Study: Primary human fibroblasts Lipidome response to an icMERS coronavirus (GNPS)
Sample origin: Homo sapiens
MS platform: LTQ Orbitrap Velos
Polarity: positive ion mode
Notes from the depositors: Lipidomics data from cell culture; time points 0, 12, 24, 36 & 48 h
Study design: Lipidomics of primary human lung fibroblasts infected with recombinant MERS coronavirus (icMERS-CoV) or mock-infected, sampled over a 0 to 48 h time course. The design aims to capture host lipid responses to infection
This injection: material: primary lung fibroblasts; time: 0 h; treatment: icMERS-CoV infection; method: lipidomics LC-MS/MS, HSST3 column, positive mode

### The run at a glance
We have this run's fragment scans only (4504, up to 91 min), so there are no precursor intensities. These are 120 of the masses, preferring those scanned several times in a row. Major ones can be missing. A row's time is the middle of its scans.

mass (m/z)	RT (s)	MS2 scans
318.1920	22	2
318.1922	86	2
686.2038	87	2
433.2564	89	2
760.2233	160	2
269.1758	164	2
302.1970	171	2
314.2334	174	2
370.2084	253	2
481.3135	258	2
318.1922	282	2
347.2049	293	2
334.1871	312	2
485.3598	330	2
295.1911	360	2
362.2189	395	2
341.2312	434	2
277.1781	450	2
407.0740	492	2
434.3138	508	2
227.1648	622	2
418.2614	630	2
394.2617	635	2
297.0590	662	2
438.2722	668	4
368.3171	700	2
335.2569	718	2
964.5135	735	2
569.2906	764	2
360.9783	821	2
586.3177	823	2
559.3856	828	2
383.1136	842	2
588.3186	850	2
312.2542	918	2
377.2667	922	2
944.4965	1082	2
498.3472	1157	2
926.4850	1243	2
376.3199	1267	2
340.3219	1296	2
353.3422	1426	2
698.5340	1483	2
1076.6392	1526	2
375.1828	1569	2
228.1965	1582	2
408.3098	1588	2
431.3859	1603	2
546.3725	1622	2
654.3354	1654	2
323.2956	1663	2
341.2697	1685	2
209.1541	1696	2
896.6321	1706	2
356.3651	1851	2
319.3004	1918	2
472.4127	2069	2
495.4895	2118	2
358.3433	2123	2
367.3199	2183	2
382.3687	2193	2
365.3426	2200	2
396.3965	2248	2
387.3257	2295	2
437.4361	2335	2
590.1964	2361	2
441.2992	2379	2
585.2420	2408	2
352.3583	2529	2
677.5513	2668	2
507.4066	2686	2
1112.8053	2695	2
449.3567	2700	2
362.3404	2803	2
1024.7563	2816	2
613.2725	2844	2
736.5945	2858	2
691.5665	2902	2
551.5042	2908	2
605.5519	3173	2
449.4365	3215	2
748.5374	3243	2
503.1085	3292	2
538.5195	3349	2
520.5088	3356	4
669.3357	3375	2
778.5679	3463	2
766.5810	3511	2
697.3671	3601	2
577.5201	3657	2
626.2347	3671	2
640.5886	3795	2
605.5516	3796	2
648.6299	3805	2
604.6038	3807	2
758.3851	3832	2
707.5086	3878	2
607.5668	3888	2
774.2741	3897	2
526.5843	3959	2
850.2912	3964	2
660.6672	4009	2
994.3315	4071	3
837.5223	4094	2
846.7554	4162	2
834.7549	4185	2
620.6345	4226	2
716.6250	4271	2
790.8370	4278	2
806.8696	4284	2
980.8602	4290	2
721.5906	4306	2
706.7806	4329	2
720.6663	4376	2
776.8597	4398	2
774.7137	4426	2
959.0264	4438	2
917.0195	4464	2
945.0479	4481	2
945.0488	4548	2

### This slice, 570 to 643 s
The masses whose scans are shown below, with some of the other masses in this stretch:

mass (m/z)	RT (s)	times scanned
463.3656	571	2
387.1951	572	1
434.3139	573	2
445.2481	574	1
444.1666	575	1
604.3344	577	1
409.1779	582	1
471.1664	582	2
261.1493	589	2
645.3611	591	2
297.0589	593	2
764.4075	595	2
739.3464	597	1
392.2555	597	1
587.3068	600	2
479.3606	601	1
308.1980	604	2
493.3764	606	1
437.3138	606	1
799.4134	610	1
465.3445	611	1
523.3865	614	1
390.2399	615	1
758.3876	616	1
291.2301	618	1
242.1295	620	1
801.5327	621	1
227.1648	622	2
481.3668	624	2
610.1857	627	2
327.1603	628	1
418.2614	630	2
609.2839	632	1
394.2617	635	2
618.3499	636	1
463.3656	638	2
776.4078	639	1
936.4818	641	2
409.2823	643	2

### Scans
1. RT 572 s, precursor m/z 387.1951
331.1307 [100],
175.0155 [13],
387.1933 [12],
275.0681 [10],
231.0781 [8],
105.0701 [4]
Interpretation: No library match. Ranked ion formulas (unconfirmed): C19H32O6P+, score 0.11. Mass differences fit C4H8 to 331.1307.

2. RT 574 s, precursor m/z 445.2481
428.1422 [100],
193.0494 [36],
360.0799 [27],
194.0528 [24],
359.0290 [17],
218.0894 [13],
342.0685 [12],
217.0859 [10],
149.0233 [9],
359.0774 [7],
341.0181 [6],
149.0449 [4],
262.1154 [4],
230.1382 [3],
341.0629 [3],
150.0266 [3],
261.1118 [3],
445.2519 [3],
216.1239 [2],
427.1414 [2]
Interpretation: Likely siloxane background ion. This scan alone may not settle the call.

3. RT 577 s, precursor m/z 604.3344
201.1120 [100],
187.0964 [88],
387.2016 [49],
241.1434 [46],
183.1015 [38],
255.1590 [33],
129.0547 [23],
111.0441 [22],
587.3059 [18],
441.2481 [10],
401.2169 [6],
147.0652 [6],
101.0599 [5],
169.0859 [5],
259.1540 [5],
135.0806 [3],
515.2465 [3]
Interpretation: Ion formula probably C29H50NO12+.

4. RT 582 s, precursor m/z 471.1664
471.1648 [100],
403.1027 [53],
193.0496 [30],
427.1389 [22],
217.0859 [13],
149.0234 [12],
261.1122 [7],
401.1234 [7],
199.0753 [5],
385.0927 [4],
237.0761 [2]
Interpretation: Ion formula probably C25H27O9+.
Structure candidates for C25H26O9 [M+H]+, most likely first:
- 9% O=C1OCCCCCOC(=O)c2ccc(cc2)C(=O)OCCOCCOC(=O)c2ccc1cc2 (in silico)
- 3% CC1(C)COC(=O)c2ccc(cc2)C(=O)OCCOCCOC(=O)c2ccc(cc2)C(=O)OC1 (in silico)
- 88% none of these

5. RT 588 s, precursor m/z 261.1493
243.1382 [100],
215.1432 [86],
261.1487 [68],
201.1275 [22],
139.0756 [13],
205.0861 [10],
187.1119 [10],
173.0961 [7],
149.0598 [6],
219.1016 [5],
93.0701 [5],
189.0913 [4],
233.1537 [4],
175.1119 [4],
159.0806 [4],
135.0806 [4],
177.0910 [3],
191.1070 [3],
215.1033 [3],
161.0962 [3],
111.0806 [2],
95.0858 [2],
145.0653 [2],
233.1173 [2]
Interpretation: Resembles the [M+H-H2O]+ spectrum of parthenolide (C=C1C(=O)OC2C1CCC(C)=CCCC1(C)OC21, m/z 231.1380); the precursor differs by +CH2O. That gives C16H21O3+. The link is tentative.

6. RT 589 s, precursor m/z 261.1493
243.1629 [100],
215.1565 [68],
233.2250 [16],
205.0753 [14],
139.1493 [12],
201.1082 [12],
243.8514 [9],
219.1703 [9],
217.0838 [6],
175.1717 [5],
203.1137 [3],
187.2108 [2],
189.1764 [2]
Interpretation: Ion formula C16H21O3+; adduct and structure open. This scan alone may not settle the call. Some main peaks are unassigned, so the spectrum may be mixed.

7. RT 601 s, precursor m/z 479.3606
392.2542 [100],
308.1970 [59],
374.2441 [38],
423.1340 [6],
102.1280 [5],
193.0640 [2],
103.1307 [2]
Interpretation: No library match. Ranked ion formulas (unconfirmed): C26H47N4O4+, score 0.12. Small ions: 102.1280 C6H16N+.

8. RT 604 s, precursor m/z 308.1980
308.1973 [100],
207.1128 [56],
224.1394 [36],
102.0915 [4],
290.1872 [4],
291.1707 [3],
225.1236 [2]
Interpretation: Ion formula C16H26N3O3+; adduct and structure open.

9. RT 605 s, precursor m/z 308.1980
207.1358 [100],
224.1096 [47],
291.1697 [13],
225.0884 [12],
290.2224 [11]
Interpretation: Ion C16H26N3O3+, likely [M+H]+ of C16H25N3O3; structure open. This scan alone may not settle the call.

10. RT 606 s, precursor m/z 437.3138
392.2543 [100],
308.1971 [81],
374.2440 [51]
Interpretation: Ion formula probably C23H41N4O4+.

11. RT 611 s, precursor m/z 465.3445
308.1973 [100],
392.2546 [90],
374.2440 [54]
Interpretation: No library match. Ranked ion formulas (unconfirmed): C25H45N4O4+, score 0.41.

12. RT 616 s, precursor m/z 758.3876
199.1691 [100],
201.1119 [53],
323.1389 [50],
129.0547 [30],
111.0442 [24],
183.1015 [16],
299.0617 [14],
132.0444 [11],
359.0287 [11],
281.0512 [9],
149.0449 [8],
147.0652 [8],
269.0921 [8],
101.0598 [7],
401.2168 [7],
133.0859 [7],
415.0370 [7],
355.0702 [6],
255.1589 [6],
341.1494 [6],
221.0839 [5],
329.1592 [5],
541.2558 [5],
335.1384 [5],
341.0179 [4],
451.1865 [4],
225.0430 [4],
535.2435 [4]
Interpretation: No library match. Ranked ion formulas (unconfirmed): C39H56N3O12+, score 0.16.

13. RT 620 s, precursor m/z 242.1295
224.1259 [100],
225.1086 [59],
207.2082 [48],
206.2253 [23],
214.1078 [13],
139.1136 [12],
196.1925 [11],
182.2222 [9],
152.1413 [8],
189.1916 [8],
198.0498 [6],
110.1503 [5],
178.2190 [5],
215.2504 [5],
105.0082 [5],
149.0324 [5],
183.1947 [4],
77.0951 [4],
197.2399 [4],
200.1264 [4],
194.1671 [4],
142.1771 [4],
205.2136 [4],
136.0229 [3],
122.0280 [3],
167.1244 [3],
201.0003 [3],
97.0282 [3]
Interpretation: Ion formula probably C14H16N3O+. This scan alone may not settle the call. Some main peaks are unassigned, so the spectrum may be mixed.

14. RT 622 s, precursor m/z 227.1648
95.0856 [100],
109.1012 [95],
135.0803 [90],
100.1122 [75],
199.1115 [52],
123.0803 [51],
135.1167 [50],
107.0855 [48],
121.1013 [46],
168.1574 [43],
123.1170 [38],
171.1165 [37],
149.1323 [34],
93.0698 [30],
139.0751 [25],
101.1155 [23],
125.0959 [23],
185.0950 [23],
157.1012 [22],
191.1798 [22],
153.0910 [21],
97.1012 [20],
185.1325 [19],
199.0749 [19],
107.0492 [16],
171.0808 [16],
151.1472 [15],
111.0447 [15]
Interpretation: Ion C13H23O3+, likely [M+H]+ of C13H22O3; structure open.

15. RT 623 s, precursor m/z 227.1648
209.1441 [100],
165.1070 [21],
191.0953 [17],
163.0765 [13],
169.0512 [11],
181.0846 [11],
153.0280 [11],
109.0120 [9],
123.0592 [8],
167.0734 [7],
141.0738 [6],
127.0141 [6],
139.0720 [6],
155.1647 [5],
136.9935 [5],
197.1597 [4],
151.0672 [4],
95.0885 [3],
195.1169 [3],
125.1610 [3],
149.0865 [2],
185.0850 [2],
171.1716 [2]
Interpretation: Ion formula C13H23O3+; adduct and structure open. This scan alone may not settle the call. Some main peaks are unassigned, so the spectrum may be mixed.

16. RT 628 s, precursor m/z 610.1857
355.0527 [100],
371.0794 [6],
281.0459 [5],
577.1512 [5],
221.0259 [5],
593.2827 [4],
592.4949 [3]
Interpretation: Likely siloxane background ion. This scan alone may not settle the call.

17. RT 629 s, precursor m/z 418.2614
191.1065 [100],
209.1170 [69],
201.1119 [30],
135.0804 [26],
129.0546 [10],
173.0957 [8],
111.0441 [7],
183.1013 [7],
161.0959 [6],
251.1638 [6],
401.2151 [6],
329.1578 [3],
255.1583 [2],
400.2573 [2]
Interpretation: Ion C24H36NO5+, likely [M+NH4]+ of C24H32O5; structure open. Likely class: Benzene and substituted derivatives.
Structure candidates for C24H32O5 [M+NH4]+, most likely first:
- 17% CC(C)OCC(O)COc1ccc(C(C)(C)c2ccc(OCC3CO3)cc2)cc1 (in silico)
- 15% CCCOCC(O)COc1ccc(C(C)(C)c2ccc(OCC3CO3)cc2)cc1
- 68% none of these

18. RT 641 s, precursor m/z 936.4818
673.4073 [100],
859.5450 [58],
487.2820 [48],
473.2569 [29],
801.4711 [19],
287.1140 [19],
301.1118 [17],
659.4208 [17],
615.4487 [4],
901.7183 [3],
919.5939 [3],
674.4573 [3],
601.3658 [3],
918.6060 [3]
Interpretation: Ion formula probably C44H74NO20+. Likely class: Carboxylic acids and derivatives. This scan alone may not settle the call.

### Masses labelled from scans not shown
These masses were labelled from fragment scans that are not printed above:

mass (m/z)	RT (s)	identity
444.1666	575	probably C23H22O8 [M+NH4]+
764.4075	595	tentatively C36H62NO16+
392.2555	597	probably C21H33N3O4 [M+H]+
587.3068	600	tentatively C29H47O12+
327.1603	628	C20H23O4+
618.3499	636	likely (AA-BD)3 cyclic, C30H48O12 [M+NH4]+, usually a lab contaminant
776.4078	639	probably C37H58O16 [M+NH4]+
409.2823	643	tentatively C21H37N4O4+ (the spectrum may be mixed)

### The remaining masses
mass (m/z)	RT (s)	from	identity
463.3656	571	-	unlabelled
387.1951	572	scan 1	unlabelled
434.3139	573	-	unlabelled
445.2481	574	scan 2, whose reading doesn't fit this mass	unlabelled
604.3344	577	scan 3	tentatively C29H50NO12+
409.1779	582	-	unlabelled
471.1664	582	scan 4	tentatively C25H27O9+
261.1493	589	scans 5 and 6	C16H21O3+
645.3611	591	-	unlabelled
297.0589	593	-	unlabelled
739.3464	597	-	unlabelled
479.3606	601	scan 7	unlabelled
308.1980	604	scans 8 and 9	probably C16H25N3O3 [M+H]+
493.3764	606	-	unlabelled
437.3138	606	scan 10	tentatively C23H41N4O4+
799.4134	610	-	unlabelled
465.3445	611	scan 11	unlabelled
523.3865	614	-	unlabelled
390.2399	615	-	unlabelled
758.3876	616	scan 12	unlabelled
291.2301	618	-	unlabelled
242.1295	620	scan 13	tentatively C14H16N3O+ (the spectrum may be mixed)
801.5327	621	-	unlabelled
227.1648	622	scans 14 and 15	probably C13H22O3 [M+H]+
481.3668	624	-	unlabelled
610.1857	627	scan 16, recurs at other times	probably a siloxane background ion (perhaps background, or a peak's tail)
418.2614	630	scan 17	probably C24H32O5 [M+NH4]+
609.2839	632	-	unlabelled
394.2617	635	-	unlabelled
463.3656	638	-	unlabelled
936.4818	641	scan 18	tentatively C44H74NO20+